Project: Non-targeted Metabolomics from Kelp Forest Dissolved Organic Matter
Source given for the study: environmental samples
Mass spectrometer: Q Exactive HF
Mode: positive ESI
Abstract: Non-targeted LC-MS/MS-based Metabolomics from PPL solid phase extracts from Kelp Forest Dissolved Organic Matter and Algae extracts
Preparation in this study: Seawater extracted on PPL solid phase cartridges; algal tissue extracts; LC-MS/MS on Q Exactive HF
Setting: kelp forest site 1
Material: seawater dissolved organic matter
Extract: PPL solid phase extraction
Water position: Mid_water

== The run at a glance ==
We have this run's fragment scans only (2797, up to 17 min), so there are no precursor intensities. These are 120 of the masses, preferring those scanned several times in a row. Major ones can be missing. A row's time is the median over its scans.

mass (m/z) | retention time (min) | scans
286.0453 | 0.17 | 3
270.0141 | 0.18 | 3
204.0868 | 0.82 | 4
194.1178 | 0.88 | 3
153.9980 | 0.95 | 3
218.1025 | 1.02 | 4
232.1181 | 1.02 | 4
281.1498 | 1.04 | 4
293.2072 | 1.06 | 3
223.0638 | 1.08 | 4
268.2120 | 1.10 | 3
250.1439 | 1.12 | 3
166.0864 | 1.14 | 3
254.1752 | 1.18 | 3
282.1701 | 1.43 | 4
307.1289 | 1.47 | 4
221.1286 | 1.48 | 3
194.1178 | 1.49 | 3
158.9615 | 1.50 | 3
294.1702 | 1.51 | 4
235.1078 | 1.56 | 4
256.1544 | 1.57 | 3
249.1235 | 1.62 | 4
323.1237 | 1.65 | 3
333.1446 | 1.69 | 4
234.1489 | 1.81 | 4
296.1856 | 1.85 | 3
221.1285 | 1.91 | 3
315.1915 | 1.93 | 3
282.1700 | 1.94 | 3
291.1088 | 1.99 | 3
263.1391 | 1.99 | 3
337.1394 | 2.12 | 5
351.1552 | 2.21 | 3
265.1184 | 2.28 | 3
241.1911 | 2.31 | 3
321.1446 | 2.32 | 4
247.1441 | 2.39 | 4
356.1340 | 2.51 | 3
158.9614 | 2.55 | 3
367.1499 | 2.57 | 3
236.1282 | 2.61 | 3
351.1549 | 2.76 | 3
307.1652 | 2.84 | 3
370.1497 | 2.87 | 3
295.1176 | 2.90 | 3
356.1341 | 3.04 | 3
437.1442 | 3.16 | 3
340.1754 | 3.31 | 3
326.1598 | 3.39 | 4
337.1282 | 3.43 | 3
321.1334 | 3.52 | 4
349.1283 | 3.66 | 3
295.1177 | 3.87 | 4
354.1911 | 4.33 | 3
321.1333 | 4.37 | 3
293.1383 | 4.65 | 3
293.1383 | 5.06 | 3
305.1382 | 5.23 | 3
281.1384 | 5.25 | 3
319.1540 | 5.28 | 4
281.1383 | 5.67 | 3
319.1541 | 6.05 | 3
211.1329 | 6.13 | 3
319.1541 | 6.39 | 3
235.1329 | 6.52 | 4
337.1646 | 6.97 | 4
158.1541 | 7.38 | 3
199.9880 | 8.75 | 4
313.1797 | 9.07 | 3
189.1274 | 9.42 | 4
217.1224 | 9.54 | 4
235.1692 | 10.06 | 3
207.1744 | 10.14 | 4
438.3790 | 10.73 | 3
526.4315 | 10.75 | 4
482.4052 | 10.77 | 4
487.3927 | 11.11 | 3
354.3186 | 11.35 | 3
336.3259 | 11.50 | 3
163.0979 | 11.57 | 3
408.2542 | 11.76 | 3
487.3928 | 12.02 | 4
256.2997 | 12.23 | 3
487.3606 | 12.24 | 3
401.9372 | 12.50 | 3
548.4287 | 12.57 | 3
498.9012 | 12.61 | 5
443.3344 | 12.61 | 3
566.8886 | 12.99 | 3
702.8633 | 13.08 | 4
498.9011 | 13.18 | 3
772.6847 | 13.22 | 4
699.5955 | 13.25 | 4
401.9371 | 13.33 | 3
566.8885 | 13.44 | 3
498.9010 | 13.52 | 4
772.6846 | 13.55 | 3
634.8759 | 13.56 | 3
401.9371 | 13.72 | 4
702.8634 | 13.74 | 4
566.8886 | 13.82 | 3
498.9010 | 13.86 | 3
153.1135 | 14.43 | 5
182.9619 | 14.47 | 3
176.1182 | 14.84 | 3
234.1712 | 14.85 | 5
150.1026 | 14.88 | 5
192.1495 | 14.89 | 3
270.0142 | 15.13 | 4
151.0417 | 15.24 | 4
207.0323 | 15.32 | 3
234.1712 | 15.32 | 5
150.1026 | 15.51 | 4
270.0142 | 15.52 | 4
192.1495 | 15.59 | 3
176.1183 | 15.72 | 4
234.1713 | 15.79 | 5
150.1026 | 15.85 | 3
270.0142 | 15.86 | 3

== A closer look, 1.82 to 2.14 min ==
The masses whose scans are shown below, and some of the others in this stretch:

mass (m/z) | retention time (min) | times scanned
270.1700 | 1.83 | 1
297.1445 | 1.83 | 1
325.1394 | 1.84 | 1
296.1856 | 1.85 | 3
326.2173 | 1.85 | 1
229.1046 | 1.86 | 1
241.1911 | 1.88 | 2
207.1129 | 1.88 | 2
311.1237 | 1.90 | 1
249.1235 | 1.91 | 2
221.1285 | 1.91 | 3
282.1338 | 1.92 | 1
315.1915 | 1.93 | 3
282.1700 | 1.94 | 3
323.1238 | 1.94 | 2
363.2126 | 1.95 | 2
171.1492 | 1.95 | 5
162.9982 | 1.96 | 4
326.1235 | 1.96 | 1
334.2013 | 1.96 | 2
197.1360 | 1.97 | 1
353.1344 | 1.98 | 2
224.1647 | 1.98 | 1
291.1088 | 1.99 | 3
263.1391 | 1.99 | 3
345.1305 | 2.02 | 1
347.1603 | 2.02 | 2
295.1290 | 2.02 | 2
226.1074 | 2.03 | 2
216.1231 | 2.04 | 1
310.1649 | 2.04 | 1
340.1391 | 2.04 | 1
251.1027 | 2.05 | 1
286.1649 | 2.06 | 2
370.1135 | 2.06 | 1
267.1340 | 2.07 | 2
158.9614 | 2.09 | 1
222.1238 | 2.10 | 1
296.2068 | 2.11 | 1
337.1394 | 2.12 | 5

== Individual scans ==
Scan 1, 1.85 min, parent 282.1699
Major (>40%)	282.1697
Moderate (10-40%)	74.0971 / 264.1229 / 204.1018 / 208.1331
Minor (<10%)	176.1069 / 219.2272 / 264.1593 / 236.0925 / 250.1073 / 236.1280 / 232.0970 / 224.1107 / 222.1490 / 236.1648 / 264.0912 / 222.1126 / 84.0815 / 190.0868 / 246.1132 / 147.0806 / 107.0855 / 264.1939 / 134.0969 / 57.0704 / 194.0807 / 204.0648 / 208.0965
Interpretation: Composition C15H24NO4+; not identified further. Confidence 0.99.
Peak formulas, by exact mass: 57.0704: C4H9+; 74.0971: C4H12N+; 84.0815: C5H10N+; 107.0855: C8H11+; 134.0969: C9H12N+; 147.0806: C10H11O+; 176.1069: C11H14NO+; 204.1018: C12H14NO2+; 208.0965: C11H14NO3+ (C4H10O lost); 208.1331: C12H18NO2+ (C3H6O2 lost); 222.1126: C12H16NO3+ (C3H8O lost); 222.1490: C13H20NO2+ (C2H4O2 lost); 236.1280: C13H18NO3+ (C2H6O lost); 236.1648: C14H22NO2+ (CH2O2 lost); 264.1593: C15H22NO3+ (H2O lost); 282.1697: precursor

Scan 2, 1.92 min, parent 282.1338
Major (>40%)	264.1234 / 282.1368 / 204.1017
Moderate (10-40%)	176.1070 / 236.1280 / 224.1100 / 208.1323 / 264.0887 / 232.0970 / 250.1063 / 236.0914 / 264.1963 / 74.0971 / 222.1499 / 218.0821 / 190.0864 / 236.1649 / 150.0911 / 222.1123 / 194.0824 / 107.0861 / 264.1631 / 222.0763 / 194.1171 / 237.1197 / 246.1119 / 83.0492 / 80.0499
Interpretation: Likely formula C14H19NO5 ([M+H]+, ion C14H20NO5+). Confidence 0.90.
Peak formulas, by exact mass: 74.0971: C4H12N+; 80.0499: C5H6N+; 83.0492: C5H7O+; 107.0861: C8H11+; 150.0911: C9H12NO+; 176.1070: C11H14NO+; 190.0864: C11H12NO2+ (C3H8O3 lost); 194.0824: C10H12NO3+ (C4H8O2 lost); 204.1017: C12H14NO2+ (C2H6O3 lost); 218.0821: C12H12NO3+; 222.0763: C11H12NO4+ (C3H8O lost); 222.1123: C12H16NO3+ (C2H4O2 lost); 232.0970: C13H14NO3+; 236.0914: C12H14NO4+ (C2H6O lost); 236.1280: C13H18NO3+ (CH2O2 lost); 264.1234: C14H18NO4+ (H2O lost); 282.1368: precursor

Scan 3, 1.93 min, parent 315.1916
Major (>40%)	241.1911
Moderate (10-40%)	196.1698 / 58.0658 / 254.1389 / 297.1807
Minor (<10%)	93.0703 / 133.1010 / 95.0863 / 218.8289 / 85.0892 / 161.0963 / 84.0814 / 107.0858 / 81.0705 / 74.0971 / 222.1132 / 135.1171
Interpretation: Best formula C15H26N2O5 as [M+H]+; not identified further.
Peak formulas, by exact mass: 58.0658: C3H8N+; 74.0971: C4H12N+; 81.0705: C6H9+; 84.0814: C5H10N+; 93.0703: C7H9+; 95.0863: C7H11+; 107.0858: C8H11+; 133.1010: C10H13+; 135.1171: C10H15+; 161.0963: C11H13O+; 196.1698: C12H22NO+; 222.1132: C12H16NO3+; 241.1911: C13H25N2O2+ (C2H2O3 lost); 254.1389: C13H20NO4+ (C2H7NO lost)

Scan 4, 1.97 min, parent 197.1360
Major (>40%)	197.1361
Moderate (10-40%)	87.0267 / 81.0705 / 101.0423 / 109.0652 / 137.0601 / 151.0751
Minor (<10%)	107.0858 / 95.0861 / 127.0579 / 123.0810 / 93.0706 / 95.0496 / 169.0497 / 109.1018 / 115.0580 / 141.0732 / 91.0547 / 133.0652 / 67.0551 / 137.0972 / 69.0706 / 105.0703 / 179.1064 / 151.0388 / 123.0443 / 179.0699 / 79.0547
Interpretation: Losses from the precursor: C4H8 to 141.0732. Fragments with one fitting formula: 109.1018 C8H13+, 107.0858 C8H11+, 95.0861 C7H11+, 93.0706 C7H9+, 81.0705 C6H9+, 79.0547 C6H7+.

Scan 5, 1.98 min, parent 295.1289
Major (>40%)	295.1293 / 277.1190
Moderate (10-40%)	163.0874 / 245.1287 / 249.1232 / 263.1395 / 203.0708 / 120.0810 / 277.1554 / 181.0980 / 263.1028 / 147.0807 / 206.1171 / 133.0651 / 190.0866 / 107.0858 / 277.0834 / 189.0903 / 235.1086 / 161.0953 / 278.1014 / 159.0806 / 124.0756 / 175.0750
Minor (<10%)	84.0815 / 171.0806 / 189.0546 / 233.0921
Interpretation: Likely formula C14H18N2O5 ([M+H]+, ion C14H19N2O5+). Confidence 0.84.
Ranked candidates for C14H18N2O5 [M+H]+: NC(=O)CCC(NC(Cc1ccccc1)C(=O)O)C(=O)O 14%; other 86%
Peak formulas, by exact mass: 84.0815: C5H10N+; 107.0858: C8H11+; 120.0810: C8H10N+; 124.0756: C7H10NO+; 133.0651: C9H9O+; 147.0807: C10H11O+; 159.0806: C11H11O+; 163.0874: C9H11N2O+; 171.0806: C12H11O+; 175.0750: C11H11O2+; 181.0980: C9H13N2O2+; 189.0546: C11H9O3+; 190.0866: C11H12NO2+; 203.0708: C12H11O3+ (C2H8N2O2 lost); 233.0921: C12H13N2O3+ (C2H6O2 lost); 235.1086: C12H15N2O3+ (C2H4O2 lost); 249.1232: C13H17N2O3+ (CH2O2 lost); 263.1028: C13H15N2O4+ (CH4O lost); 277.1190: C14H17N2O4+ (H2O lost); 295.1293: precursor

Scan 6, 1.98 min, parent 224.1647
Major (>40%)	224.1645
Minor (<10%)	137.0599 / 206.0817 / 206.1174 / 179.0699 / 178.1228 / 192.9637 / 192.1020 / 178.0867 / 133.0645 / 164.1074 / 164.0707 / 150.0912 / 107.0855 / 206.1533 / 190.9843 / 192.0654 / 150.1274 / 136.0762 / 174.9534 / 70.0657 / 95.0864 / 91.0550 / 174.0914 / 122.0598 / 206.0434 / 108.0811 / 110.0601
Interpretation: Tentative composition C13H22NO2+.

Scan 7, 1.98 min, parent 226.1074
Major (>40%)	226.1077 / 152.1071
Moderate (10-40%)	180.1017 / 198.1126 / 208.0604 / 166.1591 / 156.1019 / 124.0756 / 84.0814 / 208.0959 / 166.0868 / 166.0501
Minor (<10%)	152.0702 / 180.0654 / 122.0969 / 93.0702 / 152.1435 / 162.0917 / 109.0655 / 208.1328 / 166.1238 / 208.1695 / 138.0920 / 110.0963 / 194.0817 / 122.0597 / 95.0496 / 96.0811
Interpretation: Composition C11H16NO4+; not identified further. Confidence 1.00.
Peak formulas, by exact mass: 84.0814: C5H10N+; 93.0702: C7H9+; 95.0496: C6H7O+; 96.0811: C6H10N+; 109.0655: C7H9O+; 110.0963: C7H12N+; 122.0597: C7H8NO+; 122.0969: C8H12N+; 124.0756: C7H10NO+; 138.0920: C8H12NO+ (C3H4O3 lost); 152.0702: C8H10NO2+ (C3H6O2 lost); 152.1071: C9H14NO+ (C2H2O3 lost); 156.1019: C8H14NO2+ (C3H2O2 lost); 162.0917: C10H12NO+ (CH2O2 + H2O lost); 166.0501: C8H8NO3+ (C3H8O lost); 166.0868: C9H12NO2+ (C2H4O2 lost); 180.0654: C9H10NO3+ (C2H6O lost); 180.1017: C10H14NO2+ (CH2O2 lost); 194.0817: C10H12NO3+ (CH4O lost); 198.1126: C10H16NO3+ (CO lost); 226.1077: precursor

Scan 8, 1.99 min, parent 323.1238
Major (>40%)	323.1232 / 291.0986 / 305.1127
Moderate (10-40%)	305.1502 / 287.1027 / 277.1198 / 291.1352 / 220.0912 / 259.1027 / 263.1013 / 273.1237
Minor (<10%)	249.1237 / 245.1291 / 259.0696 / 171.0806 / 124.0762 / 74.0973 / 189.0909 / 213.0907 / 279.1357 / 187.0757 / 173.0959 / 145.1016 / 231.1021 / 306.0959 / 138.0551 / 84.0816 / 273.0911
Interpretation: Composition C15H19N2O6+; not identified further. Confidence 0.99.
Peak formulas, by exact mass: 74.0973: C4H12N+; 84.0816: C5H10N+; 124.0762: C7H10NO+; 138.0551: C7H8NO2+; 145.1016: C11H13+; 171.0806: C12H11O+; 173.0959: C12H13O+; 187.0757: C12H11O2+; 189.0909: C12H13O2+; 213.0907: C14H13O2+; 231.1021: C14H15O3+ (CH4N2O3 lost); 245.1291: C14H17N2O2+ (CH2O4 lost); 249.1237: C13H17N2O3+ (C2H2O3 lost); 277.1198: C14H17N2O4+ (CH2O2 lost); 279.1357: C14H19N2O4+ (CO2 lost); 287.1027: C15H15N2O4+ (2 H2O lost); 291.0986: C14H15N2O5+ (CH4O lost); 323.1232: precursor

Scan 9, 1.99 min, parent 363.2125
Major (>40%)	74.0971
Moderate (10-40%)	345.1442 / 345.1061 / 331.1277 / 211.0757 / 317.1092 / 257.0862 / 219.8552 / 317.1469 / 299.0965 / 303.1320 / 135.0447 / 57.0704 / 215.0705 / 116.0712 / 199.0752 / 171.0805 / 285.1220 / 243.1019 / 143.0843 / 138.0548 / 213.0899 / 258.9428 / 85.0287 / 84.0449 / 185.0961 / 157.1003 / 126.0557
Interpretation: Fragments with one fitting formula: 126.0557 C6H8NO2+, 116.0712 C5H10NO2+, 85.0287 C4H5O2+, 84.0449 C4H6NO+, 74.0971 C4H12N+, 57.0704 C4H9+.

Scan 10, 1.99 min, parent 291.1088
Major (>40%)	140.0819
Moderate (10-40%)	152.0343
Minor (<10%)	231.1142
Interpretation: Tentative composition C13H15N4O4+. Confidence 0.62.
Peak formulas, by exact mass: 140.0819: C6H10N3O+; 152.0343: C7H6NO3+

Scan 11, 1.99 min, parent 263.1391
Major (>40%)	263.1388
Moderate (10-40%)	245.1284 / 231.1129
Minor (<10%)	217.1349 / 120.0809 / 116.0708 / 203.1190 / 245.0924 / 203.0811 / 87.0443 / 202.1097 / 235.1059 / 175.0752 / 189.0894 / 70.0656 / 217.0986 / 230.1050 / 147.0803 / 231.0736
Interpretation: Composition C14H19N2O3+; not identified further. Confidence 1.00.
Peak formulas, by exact mass: 70.0656: C4H8N+; 87.0443: C4H7O2+; 116.0708: C5H10NO2+; 120.0809: C8H10N+; 147.0803: C10H11O+; 175.0752: C11H11O2+ (C3H8N2O lost); 203.0811: C11H11N2O2+ (C3H8O lost); 203.1190: C12H15N2O+ (C2H4O2 lost); 217.0986: C12H13N2O2+ (C2H6O lost); 217.1349: C13H17N2O+ (CH2O2 lost); 231.1129: C13H15N2O2+ (CH4O lost); 245.1284: C14H17N2O2+ (H2O lost); 263.1388: precursor

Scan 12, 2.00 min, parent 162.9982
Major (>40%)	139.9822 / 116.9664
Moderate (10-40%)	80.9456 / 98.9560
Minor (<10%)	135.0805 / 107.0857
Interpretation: Reads as inorganic or metal-containing ion. This scan alone may not settle the call. Confidence 0.78.

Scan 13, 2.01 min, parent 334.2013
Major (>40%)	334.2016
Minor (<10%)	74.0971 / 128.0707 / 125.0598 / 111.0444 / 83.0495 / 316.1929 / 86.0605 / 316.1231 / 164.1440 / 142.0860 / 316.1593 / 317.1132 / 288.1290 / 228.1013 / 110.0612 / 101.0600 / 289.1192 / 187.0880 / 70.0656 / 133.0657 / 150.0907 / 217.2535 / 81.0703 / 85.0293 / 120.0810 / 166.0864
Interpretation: Likely formula C19H27NO4 ([M+H]+, ion C19H28NO4+). Confidence 0.88.
Peak formulas, by exact mass: 70.0656: C4H8N+; 74.0971: C4H12N+; 81.0703: C6H9+; 83.0495: C5H7O+; 85.0293: C4H5O2+; 86.0605: C4H8NO+; 101.0600: C5H9O2+; 110.0612: C6H8NO+; 111.0444: C6H7O2+; 120.0810: C8H10N+; 125.0598: C7H9O2+; 128.0707: C6H10NO2+; 133.0657: C9H9O+; 142.0860: C7H12NO2+; 164.1440: C11H18N+; 166.0864: C9H12NO2+; 334.2016: precursor

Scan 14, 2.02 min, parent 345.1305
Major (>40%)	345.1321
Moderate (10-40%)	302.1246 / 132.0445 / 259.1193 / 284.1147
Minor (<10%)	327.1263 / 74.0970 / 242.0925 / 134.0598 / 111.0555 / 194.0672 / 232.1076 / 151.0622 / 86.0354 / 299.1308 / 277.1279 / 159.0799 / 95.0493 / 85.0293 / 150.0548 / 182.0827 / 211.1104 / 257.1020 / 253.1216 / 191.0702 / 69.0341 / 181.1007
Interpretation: Losses from the precursor: HNCO to 302.1246. Fragments with one fitting formula: 151.0622 C6H7N4O+, 132.0445 C8H6NO+, 111.0555 C5H7N2O+, 95.0493 C6H7O+, 74.0970 C4H12N+, 69.0341 C4H5O+.

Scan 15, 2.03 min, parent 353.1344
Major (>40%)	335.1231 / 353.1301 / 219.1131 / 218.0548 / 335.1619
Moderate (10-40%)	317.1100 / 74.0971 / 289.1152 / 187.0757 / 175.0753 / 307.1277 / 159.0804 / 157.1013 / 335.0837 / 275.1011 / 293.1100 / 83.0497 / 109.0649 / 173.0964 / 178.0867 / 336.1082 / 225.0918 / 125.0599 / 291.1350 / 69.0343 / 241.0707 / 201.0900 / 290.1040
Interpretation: Tentative composition C16H21N2O7+. Confidence 0.64.
Peak formulas, by exact mass: 69.0343: C4H5O+; 74.0971: C4H12N+; 83.0497: C5H7O+; 109.0649: C7H9O+; 125.0599: C7H9O2+; 157.1013: C12H13+; 159.0804: C11H11O+; 173.0964: C12H13O+; 175.0753: C11H11O2+; 178.0867: C10H12NO2+; 187.0757: C12H11O2+; 218.0548: C7H10N2O6+•; 219.1131: C12H15N2O2+; 225.0918: C15H13O2+; 241.0707: C11H13O6+; 275.1011: C11H17NO7+•; 290.1040: C15H16NO5+ (CH5NO2 lost); 291.1350: C15H19N2O4+ (CH2O3 lost); 336.1082: C16H18NO7+ (NH3 lost)

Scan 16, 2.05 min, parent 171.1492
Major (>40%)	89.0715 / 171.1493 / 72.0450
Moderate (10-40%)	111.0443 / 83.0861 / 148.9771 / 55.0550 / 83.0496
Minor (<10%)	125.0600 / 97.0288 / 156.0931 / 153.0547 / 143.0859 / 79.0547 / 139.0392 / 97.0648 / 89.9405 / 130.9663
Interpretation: Likely formula C9H18N2O ([M+H]+, ion C9H19N2O+). This scan alone may not settle the call. Confidence 0.92.
Peak formulas, by exact mass: 55.0550: C4H7+; 72.0450: C3H6NO+ (C6H13N lost); 79.0547: C6H7+; 83.0496: C5H7O+ (C4H12N2 lost); 83.0861: C6H11+ (C3H8N2O lost); 89.0715: C3H9N2O+ (C6H10 lost); 97.0648: C6H9O+ (C3H10N2 lost); 171.1493: precursor

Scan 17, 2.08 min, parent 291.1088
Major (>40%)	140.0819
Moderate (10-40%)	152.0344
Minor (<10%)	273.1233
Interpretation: Tentative composition C13H15N4O4+. Confidence 0.62.
Peak formulas, by exact mass: 140.0819: C6H10N3O+; 152.0344: C7H6NO3+

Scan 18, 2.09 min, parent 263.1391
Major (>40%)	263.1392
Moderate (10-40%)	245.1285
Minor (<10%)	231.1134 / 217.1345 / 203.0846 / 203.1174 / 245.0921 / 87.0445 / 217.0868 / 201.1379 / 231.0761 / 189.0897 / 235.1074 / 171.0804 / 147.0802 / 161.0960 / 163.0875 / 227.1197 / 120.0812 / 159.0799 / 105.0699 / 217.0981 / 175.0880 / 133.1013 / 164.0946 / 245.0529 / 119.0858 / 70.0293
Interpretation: Composition C14H19N2O3+; not identified further. Confidence 0.99.
Peak formulas, by exact mass: 70.0293: C3H4NO+; 87.0445: C4H7O2+; 105.0699: C8H9+; 119.0858: C9H11+; 120.0812: C8H10N+; 133.1013: C10H13+; 147.0802: C10H11O+; 161.0960: C11H13O+; 163.0875: C9H11N2O+; 171.0804: C12H11O+ (C2H8N2O2 lost); 175.0880: C10H11N2O+ (C4H8O2 lost); 217.0868: C13H13O3+ (CH6N2 lost); 217.0981: C12H13N2O2+ (C2H6O lost); 217.1345: C13H17N2O+ (CH2O2 lost); 231.1134: C13H15N2O2+ (CH4O lost); 235.1074: C12H15N2O3+ (C2H4 lost); 245.1285: C14H17N2O2+ (H2O lost); 263.1392: precursor

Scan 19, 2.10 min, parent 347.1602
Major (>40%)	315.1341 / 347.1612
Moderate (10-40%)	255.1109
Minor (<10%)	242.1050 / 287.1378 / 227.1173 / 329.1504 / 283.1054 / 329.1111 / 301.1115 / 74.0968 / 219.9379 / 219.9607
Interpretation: Likely formula C18H22N2O5 ([M+H]+, ion C18H23N2O5+). Confidence 0.90.
Peak formulas, by exact mass: 74.0968: C4H12N+; 255.1109: C12H17NO5+•; 315.1341: C17H19N2O4+ (CH4O lost); 329.1504: C18H21N2O4+ (H2O lost); 347.1612: precursor

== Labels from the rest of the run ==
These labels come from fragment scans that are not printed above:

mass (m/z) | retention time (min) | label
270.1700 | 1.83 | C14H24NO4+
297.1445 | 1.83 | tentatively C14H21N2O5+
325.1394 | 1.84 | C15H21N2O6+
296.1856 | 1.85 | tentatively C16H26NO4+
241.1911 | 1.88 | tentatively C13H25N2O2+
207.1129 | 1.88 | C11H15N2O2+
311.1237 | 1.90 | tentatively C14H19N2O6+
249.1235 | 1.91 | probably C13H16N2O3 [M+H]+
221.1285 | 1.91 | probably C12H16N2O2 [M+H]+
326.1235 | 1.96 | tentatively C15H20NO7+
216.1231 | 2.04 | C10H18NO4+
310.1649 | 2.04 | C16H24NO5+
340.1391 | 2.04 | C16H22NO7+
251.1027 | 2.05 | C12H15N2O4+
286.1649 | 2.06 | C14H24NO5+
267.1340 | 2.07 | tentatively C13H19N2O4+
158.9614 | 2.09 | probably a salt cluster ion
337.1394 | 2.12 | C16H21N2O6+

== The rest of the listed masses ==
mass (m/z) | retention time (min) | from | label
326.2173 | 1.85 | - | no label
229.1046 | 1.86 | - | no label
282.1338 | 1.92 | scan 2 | probably C14H19NO5 [M+H]+
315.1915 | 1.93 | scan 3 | probably C15H26N2O5 [M+H]+
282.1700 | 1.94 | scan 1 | C15H24NO4+
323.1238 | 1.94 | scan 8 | C15H19N2O6+
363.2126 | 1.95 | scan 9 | no label
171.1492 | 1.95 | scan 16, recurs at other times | probably C9H18N2O [M+H]+ (perhaps background, or a peak's tail)
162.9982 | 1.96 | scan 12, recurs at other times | probably an inorganic or metal-containing ion (perhaps background, or a peak's tail)
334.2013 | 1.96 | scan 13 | probably C19H27NO4 [M+H]+
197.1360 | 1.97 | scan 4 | no label
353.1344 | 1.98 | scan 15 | tentatively C16H21N2O7+
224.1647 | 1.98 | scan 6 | tentatively C13H22NO2+
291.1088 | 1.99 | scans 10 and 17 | tentatively C13H15N4O4+
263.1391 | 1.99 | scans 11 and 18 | C14H19N2O3+
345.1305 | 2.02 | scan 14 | no label
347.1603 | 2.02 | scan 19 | probably C18H22N2O5 [M+H]+
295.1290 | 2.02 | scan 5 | probably C14H18N2O5 [M+H]+
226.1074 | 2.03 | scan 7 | C11H16NO4+
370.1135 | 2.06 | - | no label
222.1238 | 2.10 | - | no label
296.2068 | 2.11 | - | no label